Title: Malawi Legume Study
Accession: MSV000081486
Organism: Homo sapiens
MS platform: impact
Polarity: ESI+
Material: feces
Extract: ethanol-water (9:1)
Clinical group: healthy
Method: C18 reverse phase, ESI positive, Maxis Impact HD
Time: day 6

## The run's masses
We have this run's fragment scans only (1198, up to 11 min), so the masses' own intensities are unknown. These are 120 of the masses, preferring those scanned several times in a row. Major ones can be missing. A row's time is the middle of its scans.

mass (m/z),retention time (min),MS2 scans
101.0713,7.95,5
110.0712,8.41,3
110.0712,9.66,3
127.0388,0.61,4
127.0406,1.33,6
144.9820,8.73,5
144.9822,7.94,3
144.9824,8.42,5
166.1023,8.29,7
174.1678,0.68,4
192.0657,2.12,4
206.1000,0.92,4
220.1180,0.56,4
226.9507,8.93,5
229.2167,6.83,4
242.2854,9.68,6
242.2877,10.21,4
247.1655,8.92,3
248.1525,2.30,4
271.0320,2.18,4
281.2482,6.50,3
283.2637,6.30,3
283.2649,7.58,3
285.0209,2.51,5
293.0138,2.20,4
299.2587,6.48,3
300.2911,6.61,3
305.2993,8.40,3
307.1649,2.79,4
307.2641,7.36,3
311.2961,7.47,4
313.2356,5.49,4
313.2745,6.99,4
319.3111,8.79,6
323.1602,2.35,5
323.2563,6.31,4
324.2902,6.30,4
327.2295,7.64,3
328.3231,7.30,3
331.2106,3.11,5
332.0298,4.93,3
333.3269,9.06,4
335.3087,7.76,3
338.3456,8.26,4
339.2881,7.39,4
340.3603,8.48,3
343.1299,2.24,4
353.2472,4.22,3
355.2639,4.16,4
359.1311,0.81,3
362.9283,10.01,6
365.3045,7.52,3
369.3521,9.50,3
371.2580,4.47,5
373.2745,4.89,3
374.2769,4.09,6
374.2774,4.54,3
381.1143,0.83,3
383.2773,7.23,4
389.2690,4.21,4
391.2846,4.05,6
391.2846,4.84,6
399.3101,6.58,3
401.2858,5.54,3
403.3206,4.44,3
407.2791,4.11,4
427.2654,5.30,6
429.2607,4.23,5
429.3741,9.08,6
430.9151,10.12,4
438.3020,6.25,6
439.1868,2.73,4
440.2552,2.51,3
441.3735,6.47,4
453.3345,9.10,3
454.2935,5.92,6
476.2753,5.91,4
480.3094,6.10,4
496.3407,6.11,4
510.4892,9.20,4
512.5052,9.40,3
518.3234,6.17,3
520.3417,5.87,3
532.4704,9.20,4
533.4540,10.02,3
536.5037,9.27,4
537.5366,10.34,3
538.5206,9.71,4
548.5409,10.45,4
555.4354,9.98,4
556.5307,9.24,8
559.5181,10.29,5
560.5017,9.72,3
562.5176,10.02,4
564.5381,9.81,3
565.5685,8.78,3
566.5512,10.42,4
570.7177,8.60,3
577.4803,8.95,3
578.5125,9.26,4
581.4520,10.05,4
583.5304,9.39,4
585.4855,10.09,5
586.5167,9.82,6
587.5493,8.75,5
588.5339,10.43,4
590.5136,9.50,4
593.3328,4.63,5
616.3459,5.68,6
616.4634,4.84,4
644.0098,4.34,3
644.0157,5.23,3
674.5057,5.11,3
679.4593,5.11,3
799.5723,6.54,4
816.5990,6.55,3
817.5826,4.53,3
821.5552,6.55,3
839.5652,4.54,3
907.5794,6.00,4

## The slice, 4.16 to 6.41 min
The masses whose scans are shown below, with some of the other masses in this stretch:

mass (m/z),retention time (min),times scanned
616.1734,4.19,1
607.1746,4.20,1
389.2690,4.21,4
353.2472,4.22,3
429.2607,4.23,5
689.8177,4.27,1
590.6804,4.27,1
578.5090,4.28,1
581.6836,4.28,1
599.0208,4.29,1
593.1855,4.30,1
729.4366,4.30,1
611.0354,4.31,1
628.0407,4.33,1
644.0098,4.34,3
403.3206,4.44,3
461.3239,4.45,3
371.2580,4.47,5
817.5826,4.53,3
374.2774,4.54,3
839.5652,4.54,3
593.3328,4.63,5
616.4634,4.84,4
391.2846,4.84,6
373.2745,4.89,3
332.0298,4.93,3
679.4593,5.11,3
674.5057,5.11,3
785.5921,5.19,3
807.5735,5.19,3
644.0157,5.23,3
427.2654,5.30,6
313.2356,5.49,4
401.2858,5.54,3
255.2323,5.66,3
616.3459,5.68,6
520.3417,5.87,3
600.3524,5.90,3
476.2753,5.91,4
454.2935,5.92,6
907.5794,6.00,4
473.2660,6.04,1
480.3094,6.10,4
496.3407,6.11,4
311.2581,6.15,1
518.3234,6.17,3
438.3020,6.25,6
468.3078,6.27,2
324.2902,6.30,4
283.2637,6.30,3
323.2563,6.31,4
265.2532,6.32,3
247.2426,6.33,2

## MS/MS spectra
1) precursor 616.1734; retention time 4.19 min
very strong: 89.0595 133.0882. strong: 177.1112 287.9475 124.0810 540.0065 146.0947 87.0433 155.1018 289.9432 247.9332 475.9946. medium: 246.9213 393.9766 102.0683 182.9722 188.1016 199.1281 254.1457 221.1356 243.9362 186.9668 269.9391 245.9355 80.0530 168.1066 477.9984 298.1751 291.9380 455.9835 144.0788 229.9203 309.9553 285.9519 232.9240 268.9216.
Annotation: Small ions: 89.0595 C4H9O2+, 87.0433 C4H7O2+. No formula scored well. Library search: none.

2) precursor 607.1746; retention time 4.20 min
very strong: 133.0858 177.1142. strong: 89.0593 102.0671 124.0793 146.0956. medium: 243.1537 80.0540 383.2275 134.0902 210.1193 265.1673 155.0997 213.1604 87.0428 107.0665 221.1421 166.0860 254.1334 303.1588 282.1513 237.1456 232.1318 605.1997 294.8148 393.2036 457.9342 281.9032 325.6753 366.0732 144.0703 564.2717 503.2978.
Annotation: Small ions: 89.0593 C4H9O2+, 87.0428 C4H7O2+. No formula scored well. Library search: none.

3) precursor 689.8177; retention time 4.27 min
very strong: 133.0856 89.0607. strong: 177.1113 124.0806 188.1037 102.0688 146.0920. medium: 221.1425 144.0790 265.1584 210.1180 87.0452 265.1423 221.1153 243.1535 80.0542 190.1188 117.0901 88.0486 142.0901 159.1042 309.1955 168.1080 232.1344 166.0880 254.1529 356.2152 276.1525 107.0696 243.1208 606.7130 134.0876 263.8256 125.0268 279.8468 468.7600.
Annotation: Small ions: 107.0696 C4H11O3+, 89.0607 C4H9O2+, 87.0452 C4H7O2+. No formula scored well. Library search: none.

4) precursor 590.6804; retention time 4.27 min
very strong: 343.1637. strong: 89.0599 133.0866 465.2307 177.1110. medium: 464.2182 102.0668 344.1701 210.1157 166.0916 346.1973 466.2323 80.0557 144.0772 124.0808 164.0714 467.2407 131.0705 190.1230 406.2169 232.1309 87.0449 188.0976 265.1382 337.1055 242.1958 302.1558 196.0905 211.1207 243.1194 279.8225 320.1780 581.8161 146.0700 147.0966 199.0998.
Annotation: Small ions: 133.0866 C6H13O3+, 89.0599 C4H9O2+, 87.0449 C4H7O2+. No formula scored well. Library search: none.

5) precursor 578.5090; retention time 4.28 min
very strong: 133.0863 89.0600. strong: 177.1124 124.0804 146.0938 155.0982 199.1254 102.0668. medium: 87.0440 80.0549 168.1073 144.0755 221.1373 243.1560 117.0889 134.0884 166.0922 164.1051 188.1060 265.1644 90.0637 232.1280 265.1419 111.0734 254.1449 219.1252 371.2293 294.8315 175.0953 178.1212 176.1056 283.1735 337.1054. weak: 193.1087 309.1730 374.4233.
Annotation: Small ions: 89.0600 C4H9O2+, 87.0440 C4H7O2+. No formula scored well. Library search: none.

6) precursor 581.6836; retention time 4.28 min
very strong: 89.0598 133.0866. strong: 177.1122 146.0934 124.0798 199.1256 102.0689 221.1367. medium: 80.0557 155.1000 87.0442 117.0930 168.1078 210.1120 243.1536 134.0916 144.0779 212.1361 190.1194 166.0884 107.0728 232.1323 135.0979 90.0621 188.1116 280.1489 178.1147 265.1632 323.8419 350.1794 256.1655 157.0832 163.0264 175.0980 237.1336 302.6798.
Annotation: Small ions: 89.0598 C4H9O2+, 87.0442 C4H7O2+. No formula scored well. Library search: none.

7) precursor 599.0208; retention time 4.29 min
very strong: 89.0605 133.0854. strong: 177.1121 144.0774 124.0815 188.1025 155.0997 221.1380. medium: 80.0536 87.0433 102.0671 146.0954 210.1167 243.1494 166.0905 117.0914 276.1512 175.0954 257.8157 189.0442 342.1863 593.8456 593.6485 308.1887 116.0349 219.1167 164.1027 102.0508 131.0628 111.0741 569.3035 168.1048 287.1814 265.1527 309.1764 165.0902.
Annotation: Small ions: 116.0349 C4H6NO3+, 89.0605 C4H9O2+, 87.0433 C4H7O2+. No formula scored well. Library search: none.

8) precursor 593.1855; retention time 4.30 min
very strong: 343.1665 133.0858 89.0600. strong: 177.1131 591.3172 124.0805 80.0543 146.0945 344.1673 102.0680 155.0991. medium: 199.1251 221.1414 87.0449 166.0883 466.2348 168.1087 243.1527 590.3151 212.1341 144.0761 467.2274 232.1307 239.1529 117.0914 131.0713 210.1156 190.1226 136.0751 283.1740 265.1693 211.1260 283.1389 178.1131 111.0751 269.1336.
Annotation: Small ions: 144.0761 C5H10N3O2+, 89.0600 C4H9O2+, 87.0449 C4H7O2+. No formula scored well. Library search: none.

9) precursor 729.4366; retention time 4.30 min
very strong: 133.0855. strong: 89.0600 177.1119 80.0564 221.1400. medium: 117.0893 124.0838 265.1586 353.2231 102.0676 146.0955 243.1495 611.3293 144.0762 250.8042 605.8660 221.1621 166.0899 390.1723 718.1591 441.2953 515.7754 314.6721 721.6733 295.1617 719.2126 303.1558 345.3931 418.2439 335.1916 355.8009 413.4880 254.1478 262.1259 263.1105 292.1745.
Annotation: Small ions: 144.0762 C5H10N3O2+, 89.0600 C4H9O2+. No formula scored well. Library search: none.

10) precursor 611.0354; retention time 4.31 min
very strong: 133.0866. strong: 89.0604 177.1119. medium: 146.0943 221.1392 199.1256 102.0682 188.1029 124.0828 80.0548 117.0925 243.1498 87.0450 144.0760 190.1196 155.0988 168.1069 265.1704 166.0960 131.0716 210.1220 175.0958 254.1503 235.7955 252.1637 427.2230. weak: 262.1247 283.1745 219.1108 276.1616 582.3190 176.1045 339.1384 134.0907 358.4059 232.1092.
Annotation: Small ions: 144.0760 C5H10N3O2+, 89.0604 C4H9O2+, 87.0450 C4H7O2+. No formula scored well. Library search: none.

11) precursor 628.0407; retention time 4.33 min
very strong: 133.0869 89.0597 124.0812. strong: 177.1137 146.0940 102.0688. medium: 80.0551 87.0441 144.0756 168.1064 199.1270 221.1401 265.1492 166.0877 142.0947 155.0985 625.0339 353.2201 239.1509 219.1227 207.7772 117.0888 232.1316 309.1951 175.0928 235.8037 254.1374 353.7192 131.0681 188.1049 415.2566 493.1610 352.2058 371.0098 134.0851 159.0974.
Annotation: Small ions: 166.0877 C9H12NO2+, 144.0756 C5H10N3O2+, 89.0597 C4H9O2+, 87.0441 C4H7O2+. No formula scored well. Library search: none.

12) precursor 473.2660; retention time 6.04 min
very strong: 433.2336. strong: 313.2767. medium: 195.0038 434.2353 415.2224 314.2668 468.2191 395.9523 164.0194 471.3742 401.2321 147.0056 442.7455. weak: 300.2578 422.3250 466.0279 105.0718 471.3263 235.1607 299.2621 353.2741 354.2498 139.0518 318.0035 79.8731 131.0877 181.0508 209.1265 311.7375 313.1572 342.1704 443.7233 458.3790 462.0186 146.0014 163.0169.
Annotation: Ion formula probably C22H43NaO7P+. Another ion of the same compound would help confirm this.
Fragment ions: 195.0038 C3H9NaO6P+ | 181.0508 C9H9O4+

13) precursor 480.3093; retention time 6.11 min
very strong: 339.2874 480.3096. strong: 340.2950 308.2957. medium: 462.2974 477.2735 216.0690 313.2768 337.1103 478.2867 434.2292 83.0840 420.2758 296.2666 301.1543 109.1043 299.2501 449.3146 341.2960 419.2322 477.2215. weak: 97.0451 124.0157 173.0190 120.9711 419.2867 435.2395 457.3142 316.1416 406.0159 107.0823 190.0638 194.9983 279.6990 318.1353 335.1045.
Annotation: Level 3: LPE 18:1 | C23H46NO7P | [M+H]+. The chain is known only by its carbons and double bonds.
Fragment ions: 480.3096 C23H47NO7P+ precursor | 462.2974 C23H45NO6P+ | 339.2874 C21H39O3+ | 308.2957 C20H38NO+ | 124.0157 C2H7NO3P+

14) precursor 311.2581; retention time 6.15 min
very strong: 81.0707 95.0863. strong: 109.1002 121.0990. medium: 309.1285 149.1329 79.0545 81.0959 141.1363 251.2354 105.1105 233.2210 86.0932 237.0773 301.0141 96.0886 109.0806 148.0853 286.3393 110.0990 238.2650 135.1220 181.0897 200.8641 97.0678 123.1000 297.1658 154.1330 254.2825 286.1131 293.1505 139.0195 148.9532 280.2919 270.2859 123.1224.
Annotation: Composition C19H35O3+; not identified further.
Fragment ions: 251.2354 C17H31O+ | 149.1329 C11H17+ | 109.1002 C8H13+ | 95.0863 C7H11+ | 81.0707 C6H9+ | 79.0545 C6H7+

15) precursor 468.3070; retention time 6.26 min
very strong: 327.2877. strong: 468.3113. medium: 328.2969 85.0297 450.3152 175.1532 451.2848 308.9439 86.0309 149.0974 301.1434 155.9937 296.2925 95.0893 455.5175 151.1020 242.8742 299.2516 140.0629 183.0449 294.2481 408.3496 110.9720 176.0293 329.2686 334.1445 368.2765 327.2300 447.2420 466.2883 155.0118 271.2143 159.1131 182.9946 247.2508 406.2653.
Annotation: Level 3: LPE 17:0 | C22H46NO7P | [M+H]+. Branching and the place of the chain on the backbone are not determined.
Fragment ions: 468.3113 C22H47NO7P+ precursor | 451.2848 C22H44O7P+ | 329.2686 C19H37O4+ | 327.2877 C20H39O3+ | 327.2300 C15H36O5P+ | 301.1434 C11H26O7P+ | 149.0974 C10H13O+ | 85.0297 C4H5O2+

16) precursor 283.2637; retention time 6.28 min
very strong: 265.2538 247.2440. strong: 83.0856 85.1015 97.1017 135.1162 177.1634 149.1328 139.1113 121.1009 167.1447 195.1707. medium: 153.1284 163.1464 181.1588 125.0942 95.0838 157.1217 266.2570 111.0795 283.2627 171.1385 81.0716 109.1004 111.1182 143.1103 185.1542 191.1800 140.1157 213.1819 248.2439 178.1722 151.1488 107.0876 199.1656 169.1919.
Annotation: Composition C18H35O2+; not identified further. May be an in-source fragment.
Fragment ions: 283.2627 C18H35O2+ precursor | 265.2538 C18H33O+ | 247.2440 C18H31+ | 185.1542 C11H21O2+ | 181.1588 C12H21O+ | 171.1385 C10H19O2+ | 157.1217 C9H17O2+ | 153.1284 C10H17O+ | 151.1488 C11H19+ | 149.1328 C11H17+ | 139.1113 C9H15O+ | 135.1162 C10H15+ | 121.1009 C9H13+ | 111.0795 C7H11O+ | 109.1004 C8H13+ | 97.1017 C7H13+ | 85.1015 C6H13+ | 83.0856 C6H11+

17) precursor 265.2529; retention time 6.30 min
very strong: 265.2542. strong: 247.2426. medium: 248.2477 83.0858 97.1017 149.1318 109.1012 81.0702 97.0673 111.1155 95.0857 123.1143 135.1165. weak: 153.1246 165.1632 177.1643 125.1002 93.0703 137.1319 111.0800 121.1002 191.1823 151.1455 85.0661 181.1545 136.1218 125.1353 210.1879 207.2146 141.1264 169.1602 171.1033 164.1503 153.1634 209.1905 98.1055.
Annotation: Composition C18H33O+; not identified further.
Fragment ions: 265.2542 C18H33O+ precursor | 247.2426 C18H31+ | 177.1643 C13H21+ | 165.1632 C12H21+ | 149.1318 C11H17+ | 137.1319 C10H17+ | 135.1165 C10H15+ | 121.1002 C9H13+ | 111.0800 C7H11O+ | 109.1012 C8H13+ | 97.1017 C7H13+ | 95.0857 C7H11+ | 93.0703 C7H9+ | 85.0661 C5H9O+ | 83.0858 C6H11+ | 81.0702 C6H9+

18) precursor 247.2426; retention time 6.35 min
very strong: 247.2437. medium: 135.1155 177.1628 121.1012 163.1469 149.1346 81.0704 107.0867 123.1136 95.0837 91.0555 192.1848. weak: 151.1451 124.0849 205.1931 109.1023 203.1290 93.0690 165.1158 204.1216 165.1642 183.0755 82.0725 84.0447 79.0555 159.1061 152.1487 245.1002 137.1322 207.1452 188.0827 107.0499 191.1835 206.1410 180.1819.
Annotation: Composition C18H31+; not identified further. This scan alone may not settle the call.

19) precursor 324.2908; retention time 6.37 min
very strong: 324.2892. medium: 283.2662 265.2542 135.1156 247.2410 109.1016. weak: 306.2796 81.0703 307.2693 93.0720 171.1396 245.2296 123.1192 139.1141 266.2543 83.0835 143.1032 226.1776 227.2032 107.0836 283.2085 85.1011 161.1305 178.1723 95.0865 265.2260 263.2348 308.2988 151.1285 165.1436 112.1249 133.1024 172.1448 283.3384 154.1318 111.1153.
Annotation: Composition C20H38NO2+; not identified further.

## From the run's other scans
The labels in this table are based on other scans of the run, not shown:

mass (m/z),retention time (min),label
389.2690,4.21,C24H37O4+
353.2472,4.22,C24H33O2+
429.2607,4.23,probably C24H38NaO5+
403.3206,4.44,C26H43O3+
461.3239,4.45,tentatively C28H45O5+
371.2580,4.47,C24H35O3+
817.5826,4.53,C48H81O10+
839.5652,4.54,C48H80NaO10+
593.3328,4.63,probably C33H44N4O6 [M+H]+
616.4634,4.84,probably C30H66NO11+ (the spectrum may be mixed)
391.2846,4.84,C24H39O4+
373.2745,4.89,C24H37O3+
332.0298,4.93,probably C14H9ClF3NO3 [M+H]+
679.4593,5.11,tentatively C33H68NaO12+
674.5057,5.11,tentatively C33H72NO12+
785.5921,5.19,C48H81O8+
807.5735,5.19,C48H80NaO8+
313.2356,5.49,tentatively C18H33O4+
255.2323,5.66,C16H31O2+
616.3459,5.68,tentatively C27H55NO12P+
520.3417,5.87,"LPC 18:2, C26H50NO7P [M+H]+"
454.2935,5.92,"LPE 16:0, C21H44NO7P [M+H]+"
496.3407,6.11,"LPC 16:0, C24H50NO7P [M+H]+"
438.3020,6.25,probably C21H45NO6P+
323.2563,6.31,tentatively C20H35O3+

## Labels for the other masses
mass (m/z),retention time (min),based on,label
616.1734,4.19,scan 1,unknown
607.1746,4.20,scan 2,unknown
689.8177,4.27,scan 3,unknown
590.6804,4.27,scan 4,unknown
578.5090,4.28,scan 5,unknown
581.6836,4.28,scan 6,unknown
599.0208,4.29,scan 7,unknown
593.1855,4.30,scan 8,unknown
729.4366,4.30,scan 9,unknown
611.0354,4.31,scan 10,unknown
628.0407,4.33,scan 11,unknown
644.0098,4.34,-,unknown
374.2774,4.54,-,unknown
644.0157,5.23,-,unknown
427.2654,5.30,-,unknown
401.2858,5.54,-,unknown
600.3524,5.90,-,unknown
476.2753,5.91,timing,probably [M+Na]+ of the molecule that gives 454.2935 (LPE 16:0)
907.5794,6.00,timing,probably [2M+H]+ of the molecule that gives 454.2935 (LPE 16:0)
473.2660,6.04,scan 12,tentatively C22H43NaO7P+
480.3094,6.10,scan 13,"LPE 18:1, C23H46NO7P [M+H]+"
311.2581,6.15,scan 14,C19H35O3+
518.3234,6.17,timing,probably [M+Na]+ of the molecule that gives 496.3407 (LPC 16:0)
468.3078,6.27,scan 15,"LPE 17:0, C22H46NO7P [M+H]+"
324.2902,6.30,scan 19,probably C20H38NO2+
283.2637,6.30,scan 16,C18H35O2+
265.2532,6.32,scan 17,C18H33O+
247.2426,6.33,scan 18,probably C18H31+

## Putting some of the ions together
- At 5.92 min, 3 masses probably come from one molecule, LPE 16:0 (C21H44NO7P): 454.2935 [M+H]+, 476.2753 [M+Na]+ and 907.5794 [2M+H]+.
- At 6.11 min, 2 masses probably come from one molecule, LPC 16:0 (C24H50NO7P): 496.3407 [M+H]+ and 518.3234 [M+Na]+.